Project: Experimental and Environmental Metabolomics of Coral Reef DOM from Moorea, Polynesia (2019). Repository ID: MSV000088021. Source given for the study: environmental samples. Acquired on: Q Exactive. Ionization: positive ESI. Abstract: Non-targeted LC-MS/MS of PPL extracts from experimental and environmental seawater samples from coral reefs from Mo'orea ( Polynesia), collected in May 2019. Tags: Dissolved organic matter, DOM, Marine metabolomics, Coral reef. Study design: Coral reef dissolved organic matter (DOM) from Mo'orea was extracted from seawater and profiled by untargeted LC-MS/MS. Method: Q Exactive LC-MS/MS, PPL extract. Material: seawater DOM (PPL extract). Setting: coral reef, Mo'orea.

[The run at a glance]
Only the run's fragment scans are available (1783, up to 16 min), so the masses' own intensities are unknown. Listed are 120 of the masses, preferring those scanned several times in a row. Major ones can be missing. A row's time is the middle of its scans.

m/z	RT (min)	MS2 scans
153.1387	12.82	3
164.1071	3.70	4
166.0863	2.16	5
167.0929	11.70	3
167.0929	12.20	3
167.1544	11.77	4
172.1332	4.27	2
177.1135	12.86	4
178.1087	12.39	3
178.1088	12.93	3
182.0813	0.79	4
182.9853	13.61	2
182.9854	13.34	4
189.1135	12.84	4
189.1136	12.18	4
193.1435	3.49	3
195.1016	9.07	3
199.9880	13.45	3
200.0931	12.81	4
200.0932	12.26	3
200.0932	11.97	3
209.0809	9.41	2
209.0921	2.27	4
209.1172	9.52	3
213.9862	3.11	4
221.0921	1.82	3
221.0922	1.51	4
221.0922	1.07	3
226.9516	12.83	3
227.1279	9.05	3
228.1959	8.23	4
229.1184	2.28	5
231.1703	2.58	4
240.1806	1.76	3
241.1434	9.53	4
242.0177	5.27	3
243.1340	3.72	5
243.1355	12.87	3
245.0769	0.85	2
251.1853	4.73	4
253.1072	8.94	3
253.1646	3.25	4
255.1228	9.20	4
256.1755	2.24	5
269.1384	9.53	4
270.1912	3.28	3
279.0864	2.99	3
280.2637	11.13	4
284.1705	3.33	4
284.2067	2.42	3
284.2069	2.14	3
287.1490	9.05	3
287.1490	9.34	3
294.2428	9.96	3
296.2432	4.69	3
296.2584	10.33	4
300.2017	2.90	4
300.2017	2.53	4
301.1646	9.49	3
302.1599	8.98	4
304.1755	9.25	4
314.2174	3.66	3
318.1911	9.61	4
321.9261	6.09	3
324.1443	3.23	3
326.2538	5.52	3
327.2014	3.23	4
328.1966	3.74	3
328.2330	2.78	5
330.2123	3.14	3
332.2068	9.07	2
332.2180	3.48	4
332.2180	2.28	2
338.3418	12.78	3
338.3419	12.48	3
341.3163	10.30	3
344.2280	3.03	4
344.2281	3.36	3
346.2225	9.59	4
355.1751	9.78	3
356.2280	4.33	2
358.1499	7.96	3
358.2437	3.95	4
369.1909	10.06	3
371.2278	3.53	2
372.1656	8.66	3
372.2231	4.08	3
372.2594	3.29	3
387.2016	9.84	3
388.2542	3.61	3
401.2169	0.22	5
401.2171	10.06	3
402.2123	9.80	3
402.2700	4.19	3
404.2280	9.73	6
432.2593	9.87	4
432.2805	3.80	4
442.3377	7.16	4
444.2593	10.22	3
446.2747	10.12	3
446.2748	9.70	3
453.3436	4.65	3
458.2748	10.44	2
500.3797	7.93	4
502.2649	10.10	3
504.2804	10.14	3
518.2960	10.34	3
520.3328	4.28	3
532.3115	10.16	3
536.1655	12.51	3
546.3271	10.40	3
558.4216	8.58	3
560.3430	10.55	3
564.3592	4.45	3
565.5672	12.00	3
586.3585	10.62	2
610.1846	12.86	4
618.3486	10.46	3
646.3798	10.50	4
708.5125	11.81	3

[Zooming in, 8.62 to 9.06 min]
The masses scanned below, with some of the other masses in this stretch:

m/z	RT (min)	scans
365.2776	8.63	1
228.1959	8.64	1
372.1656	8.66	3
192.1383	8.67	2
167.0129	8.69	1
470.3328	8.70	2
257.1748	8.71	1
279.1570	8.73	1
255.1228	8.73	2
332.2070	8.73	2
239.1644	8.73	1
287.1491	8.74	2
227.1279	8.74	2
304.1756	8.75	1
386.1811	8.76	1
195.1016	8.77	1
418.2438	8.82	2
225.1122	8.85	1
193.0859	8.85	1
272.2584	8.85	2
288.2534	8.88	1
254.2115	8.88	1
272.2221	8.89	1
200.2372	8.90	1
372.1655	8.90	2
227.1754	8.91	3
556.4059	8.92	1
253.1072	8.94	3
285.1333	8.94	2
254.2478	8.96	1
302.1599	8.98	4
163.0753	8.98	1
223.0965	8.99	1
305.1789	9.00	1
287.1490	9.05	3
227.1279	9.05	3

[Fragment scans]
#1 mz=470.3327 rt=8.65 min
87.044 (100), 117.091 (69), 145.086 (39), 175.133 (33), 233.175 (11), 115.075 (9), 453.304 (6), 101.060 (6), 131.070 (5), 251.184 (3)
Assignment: Peaks explained: 145.086 C7H13O3+, 117.091 C6H13O2+, 87.044 C4H7O2+. Ion C22H48NO9+, likely [M+NH4]+ of C22H44O9; structure open. Confidence 0.96.

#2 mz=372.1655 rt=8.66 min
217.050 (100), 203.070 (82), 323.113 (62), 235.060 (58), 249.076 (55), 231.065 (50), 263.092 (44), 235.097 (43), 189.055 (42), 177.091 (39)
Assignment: Peaks explained: 323.113 C16H19O7+, 263.092 C14H15O5+, 203.070 C12H11O3+. Ion C17H26NO8+, likely [M+NH4]+ of C17H22O8; structure open. Confidence 0.99.

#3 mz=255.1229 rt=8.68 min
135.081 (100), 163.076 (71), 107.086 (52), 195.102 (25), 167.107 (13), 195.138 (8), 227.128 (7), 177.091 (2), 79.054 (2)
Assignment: Composition C13H19O5+; not identified further. Confidence 1.00.

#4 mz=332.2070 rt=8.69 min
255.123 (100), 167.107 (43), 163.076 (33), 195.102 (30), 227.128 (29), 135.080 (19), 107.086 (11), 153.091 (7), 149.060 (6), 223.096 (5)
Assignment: Assigned product ions: 255.123 C13H19O5+, 167.107 C10H15O2+, 163.076 C10H11O2+. Tentative composition C16H30NO6+. Confidence 0.51.

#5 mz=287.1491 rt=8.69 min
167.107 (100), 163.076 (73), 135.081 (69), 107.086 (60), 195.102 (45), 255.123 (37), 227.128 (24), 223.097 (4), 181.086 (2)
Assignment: Assigned ions: 167.107 C10H15O2+, 135.081 C9H11O+. Ion C14H23O6+, likely [M+H]+ of C14H22O6; structure open. Confidence 0.97.

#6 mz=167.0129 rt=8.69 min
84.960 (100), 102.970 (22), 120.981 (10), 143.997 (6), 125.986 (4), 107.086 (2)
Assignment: Likely inorganic or metal-containing ion. Confidence 0.80.

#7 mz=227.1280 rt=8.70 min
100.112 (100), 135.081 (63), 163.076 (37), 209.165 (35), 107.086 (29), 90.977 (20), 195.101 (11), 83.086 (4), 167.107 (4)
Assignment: Neutral losses: CH4O to 195.101. Fragments: 163.076 C10H11O2+, 135.081 C9H11O+, 107.086 C8H11+. Ion C12H19O4+, likely [M+H]+ of C12H18O4; structure open.

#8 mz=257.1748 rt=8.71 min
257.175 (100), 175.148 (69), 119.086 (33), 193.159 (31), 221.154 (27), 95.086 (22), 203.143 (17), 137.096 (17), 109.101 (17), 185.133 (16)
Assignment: Neutral losses: 2 H2O to 221.154, 3 H2O to 203.143, CH2O2 + H2O to 193.159. Fragment formulas: 221.154 C14H21O2+, 203.143 C14H19O+, 193.159 C13H21O+, 175.148 C13H19+, 119.086 C9H11+, 95.086 C7H11+. A weak lead: FA 14:2;O2, C14H24O4, [M+H]+. Confidence 0.66.

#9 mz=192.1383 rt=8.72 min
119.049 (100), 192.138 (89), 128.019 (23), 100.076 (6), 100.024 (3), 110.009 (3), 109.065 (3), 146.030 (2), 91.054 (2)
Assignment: Fragments: 119.049 C8H7O+, 100.076 C5H10NO+. Composition C12H18NO+; not identified further. Confidence 1.00. Class: Benzene and substituted derivatives.

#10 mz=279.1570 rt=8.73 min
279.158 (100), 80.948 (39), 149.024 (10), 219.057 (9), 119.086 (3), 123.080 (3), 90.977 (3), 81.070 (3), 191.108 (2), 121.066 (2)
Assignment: Appears at about the same time as scan 8, and the two masses fit one molecule, C14H24O4, as [M+H]+ there and [M+Na]+ here. So this ion is probably C14H24NaO4+.

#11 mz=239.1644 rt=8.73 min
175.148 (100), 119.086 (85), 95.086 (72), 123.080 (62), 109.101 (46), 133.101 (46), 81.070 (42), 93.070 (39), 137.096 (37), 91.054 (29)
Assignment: Elutes with scan 8, and together they fit one molecule, C14H24O4, as [M+H]+ there and [M+H-H2O]+ here. So this ion is probably C14H23O3+.

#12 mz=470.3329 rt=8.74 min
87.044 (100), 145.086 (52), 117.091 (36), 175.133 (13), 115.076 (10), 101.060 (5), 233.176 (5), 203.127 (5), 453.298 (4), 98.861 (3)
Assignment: Assigned product ions: 145.086 C7H13O3+, 87.044 C4H7O2+. Ion C22H48NO9+, likely [M+NH4]+ of C22H44O9; structure open. Confidence 0.96.

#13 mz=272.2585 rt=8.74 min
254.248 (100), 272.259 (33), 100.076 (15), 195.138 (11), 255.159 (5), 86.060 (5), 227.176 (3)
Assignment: Assigned product ions: 254.248 C16H32NO+, 100.076 C5H10NO+. Ion C16H34NO2+, likely [M+H]+ of C16H33NO2; structure open. Confidence 0.79.
Ranked candidates for C16H33NO2 [M+H]+: CCCCCCCCCCCCN1CCOC(O)C1 (in silico), p=0.11 | not listed, p=0.89

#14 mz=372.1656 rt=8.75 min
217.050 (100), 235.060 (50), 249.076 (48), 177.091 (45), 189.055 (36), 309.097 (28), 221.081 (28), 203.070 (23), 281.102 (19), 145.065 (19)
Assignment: Neutral losses: C3H9NO2 to 281.102. Peaks explained: 309.097 C15H17O7+, 189.055 C11H9O3+, 177.091 C11H13O2+. Ion C17H26NO8+, likely [M+NH4]+ of C17H22O8; structure open. Confidence 0.98.

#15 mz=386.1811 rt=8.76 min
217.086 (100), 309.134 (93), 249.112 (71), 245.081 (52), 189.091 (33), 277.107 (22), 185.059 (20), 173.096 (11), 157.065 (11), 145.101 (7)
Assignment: Peaks explained: 309.134 C16H21O6+, 277.107 C15H17O5+, 249.112 C14H17O4+, 189.091 C12H13O2+, 185.059 C12H9O2+, 173.096 C12H13O+. Ion C18H28NO8+, likely [M+NH4]+ of C18H24O8; structure open. Confidence 0.98. Class: Carboxylic acids and derivatives.

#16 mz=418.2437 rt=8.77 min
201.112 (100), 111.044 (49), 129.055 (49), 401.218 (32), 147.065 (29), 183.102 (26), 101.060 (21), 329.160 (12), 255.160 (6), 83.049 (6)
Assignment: Neutral losses: H3N (ammonia) to 401.218. C20H32O8, [M+NH4]+: (AA-BD)2 cylic or an isomer (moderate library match). O=C1CCCCC(=O)OCCCCOC(=O)CCCCC(=O)OCCCCO1

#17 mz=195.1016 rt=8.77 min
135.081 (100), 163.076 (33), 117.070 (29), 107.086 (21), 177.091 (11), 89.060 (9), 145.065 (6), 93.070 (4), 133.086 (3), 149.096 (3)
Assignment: Fragment formulas: 163.076 C10H11O2+, 135.081 C9H11O+. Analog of 2,6-Dimethoxy-4-methylphenol (COc1cc(C)cc(OC)c1O); mass difference +26.0157, +C2H2. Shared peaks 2, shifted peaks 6. That gives C11H14O3 ([M+H]+). Reads as C2H2 more (two carbons and a double bond). The formula is firmer than the structure.

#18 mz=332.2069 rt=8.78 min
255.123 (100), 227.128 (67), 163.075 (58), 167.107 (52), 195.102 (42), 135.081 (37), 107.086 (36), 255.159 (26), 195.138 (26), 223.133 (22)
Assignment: Assigned product ions: 255.123 C13H19O5+, 227.128 C12H19O4+, 167.107 C10H15O2+, 163.075 C10H11O2+, 135.081 C9H11O+, 107.086 C8H11+. Tentative composition C16H30NO6+. Confidence 0.51.

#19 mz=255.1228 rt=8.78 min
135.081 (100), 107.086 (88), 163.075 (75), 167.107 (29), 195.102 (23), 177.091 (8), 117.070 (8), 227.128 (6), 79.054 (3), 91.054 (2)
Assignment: Fragment formulas: 195.102 C11H15O3+, 177.091 C11H13O2+, 167.107 C10H15O2+, 163.075 C10H11O2+, 135.081 C9H11O+, 107.086 C8H11+. Composition C13H19O5+; not identified further. Confidence 1.00.

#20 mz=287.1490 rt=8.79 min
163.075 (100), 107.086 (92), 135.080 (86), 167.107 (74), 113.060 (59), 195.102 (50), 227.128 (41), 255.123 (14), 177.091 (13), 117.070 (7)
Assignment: Neutral losses: CH4O to 255.123, C2H4O2 to 227.128, C6H12O6 to 107.086. Assigned product ions: 167.107 C10H15O2+, 135.080 C9H11O+, 107.086 C8H11+. Ion C14H23O6+, likely [M+H]+ of C14H22O6; structure open. Confidence 0.96.

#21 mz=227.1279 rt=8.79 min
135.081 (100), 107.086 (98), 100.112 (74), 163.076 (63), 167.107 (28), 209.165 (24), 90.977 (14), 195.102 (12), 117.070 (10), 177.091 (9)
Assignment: Neutral losses: CH4O to 195.102, C2H4O2 to 167.107. Assigned ions: 163.076 C10H11O2+, 135.081 C9H11O+, 107.086 C8H11+. Ion C12H19O4+, likely [M+H]+ of C12H18O4; structure open. Confidence 0.89.

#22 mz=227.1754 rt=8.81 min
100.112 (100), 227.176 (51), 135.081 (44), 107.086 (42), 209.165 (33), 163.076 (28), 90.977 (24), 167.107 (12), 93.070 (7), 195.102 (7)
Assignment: Peaks explained: 209.165 C12H21N2O+, 135.081 C9H11O+, 107.086 C8H11+, 100.112 C6H14N+. Tentative composition C12H23N2O2+. Confidence 0.84.

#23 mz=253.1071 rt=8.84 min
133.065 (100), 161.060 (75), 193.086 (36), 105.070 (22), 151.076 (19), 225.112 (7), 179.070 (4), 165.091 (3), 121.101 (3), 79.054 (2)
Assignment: Composition C13H17O5+; not identified further. Confidence 1.00.

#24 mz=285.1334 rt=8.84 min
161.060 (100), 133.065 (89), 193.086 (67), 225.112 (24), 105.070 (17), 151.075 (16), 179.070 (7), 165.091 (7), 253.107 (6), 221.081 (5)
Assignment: Neutral losses: C2H4O2 to 225.112, C6H12O6 to 105.070. Assigned ions: 193.086 C11H13O3+, 133.065 C9H9O+. Ion C14H21O6+, likely [M+H]+ of C14H20O6; structure open. Confidence 0.91.

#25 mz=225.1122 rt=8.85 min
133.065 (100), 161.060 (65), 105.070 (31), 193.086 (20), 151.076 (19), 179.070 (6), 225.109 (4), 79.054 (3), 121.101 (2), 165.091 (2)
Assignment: Assigned product ions: 161.060 C10H9O2+, 133.065 C9H9O+, 105.070 C8H9+. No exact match. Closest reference: Ethyl caffeate, CCOC(=O)C=Cc1ccc(O)c(O)c1 ([M+H]+ 209.0808), shifted by +16.0313 (+CH4). 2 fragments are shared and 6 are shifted. Likely C12H16O4, observed as [M+H]+. The scaffold is a hypothesis.

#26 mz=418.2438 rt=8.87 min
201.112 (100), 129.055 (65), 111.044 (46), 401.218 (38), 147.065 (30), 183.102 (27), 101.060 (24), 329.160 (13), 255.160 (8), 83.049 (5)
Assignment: Formula C20H32O8, ion [M+NH4]+. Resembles (AA-BD)2 cylic (C1CCC(=O)OCCCCOC(=O)CCCCC(=O)OCCCCOC(=O)C1) but not peak for peak; possibly an isomer.

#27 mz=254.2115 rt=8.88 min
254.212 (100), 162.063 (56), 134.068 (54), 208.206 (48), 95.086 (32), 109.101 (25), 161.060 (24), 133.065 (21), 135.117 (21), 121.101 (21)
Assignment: Neutral losses: CH2O2 to 208.206. Fragments: 208.206 C14H26N+, 133.065 C9H9O+, 109.101 C8H13+, 95.086 C7H11+. Composition C15H28NO2+; not identified further. Confidence 0.99.

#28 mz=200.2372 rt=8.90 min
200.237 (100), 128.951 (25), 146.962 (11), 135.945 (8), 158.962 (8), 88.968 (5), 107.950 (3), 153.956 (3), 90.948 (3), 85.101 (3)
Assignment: Tentative composition C13H30N+. A better scan would help confirm this.

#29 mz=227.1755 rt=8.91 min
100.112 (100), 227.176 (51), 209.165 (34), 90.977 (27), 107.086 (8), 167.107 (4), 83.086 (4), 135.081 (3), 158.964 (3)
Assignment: Fragment formulas: 209.165 C12H21N2O+, 107.086 C8H11+, 100.112 C6H14N+. Composition C12H23N2O2+; not identified further. Confidence 1.00.

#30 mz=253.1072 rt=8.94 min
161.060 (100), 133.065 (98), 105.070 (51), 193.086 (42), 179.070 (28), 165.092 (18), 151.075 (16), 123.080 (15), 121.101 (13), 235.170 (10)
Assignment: Fragments: 193.086 C11H13O3+, 161.060 C10H9O2+, 133.065 C9H9O+, 105.070 C8H9+. Composition C13H17O5+; not identified further. Confidence 1.00.

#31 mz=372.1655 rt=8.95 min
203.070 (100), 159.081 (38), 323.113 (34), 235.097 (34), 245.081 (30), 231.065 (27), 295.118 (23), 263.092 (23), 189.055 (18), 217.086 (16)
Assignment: Assigned product ions: 323.113 C16H19O7+, 295.118 C15H19O6+, 245.081 C14H13O4+, 235.097 C13H15O4+, 203.070 C12H11O3+, 159.081 C11H11O+. Ion C17H26NO8+, likely [M+NH4]+ of C17H22O8; structure open. Confidence 0.99.

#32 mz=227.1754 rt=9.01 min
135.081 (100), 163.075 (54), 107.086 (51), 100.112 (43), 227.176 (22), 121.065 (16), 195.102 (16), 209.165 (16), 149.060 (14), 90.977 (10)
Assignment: Neutral losses: H2O to 209.165. Assigned product ions: 135.081 C9H11O+, 121.065 C8H9O+, 107.086 C8H11+, 100.112 C6H14N+. Ion C12H23N2O2+, likely [M+H]+ of C12H22N2O2; structure open. Confidence 0.84.
Ranked candidates for C12H22N2O2 [M+H]+: 1,8-diazacyclotetradecane-2,7-dione, O=C1CCCCC(=O)NCCCCCCN1, p=0.13 | not listed, p=0.87

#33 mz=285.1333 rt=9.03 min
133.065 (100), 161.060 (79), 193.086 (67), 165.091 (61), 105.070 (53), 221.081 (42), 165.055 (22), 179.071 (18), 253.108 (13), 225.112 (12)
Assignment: Fragments: 193.086 C11H13O3+, 133.065 C9H9O+. Ion C14H21O6+, likely [M+H]+ of C14H20O6; structure open. Confidence 0.94.

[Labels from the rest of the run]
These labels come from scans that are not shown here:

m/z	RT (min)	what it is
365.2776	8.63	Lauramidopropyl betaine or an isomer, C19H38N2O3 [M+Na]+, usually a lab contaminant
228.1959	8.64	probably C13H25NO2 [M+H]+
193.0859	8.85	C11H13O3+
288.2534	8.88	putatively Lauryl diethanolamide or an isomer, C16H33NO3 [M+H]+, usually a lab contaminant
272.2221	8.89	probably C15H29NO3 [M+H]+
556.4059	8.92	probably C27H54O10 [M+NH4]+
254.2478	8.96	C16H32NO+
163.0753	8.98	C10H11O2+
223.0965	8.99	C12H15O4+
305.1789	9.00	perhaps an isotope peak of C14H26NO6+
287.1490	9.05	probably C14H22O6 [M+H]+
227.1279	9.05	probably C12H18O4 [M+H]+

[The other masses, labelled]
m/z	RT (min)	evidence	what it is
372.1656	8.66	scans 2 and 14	probably C17H22O8 [M+NH4]+
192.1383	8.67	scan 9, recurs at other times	C12H18NO+ (perhaps background, or a peak's tail)
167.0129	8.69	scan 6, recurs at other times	probably an inorganic or metal-containing ion (perhaps background, or a peak's tail)
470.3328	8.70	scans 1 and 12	probably C22H44O9 [M+NH4]+
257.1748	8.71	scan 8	tentatively FA 14:2;O2, C14H24O4 [M+H]+
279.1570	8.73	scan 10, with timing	probably [M+Na]+ of the molecule that gives 257.1748 (tentatively FA 14:2;O2)
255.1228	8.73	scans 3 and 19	C13H19O5+
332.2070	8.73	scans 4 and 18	tentatively C16H30NO6+
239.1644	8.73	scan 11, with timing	probably [M+H-H2O]+ of the molecule that gives 257.1748 (tentatively FA 14:2;O2)
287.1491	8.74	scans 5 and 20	probably C14H22O6 [M+H]+
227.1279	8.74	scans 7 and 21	probably C12H18O4 [M+H]+
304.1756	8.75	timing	probably [M+NH4]+ of the molecule that gives 287.1491 (C14H22O6)
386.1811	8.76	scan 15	probably C18H24O8 [M+NH4]+
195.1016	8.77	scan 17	probably C11H14O3 [M+H]+
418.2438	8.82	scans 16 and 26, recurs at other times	tentatively (AA-BD)2 cylic or an isomer, C20H32O8 [M+NH4]+, usually a lab contaminant (perhaps background, or a peak's tail)
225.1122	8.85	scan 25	probably C12H16O4 [M+H]+
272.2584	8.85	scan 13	probably C16H33NO2 [M+H]+
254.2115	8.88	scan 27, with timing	probably [M+H-H2O]+ of the molecule that gives 272.2221 (C15H29NO3)
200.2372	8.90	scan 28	tentatively C13H30N+
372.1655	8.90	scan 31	probably C17H22O8 [M+NH4]+
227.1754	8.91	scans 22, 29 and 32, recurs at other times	probably C12H22N2O2 [M+H]+ (perhaps background, or a peak's tail)
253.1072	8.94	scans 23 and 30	C13H17O5+
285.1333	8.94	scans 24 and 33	probably C14H20O6 [M+H]+
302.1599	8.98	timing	probably [M+NH4]+ of the molecule that gives 285.1333 (C14H20O6)

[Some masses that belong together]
- At 8.71 min, 3 masses probably come from one molecule, tentatively FA 14:2;O2 (C14H24O4): 257.1748 [M+H]+, 279.1570 [M+Na]+ and 239.1644 [M+H-H2O]+.
- At 8.74 min, 2 masses probably come from one molecule, C14H22O6: 287.1491 [M+H]+ and 304.1756 [M+NH4]+.
- At 8.89 min, 2 masses probably come from one molecule, C15H29NO3: 272.2221 [M+H]+ and 254.2115 [M+H-H2O]+.
- At 8.94 min, 2 masses probably come from one molecule, C14H20O6: 285.1333 [M+H]+ and 302.1599 [M+NH4]+.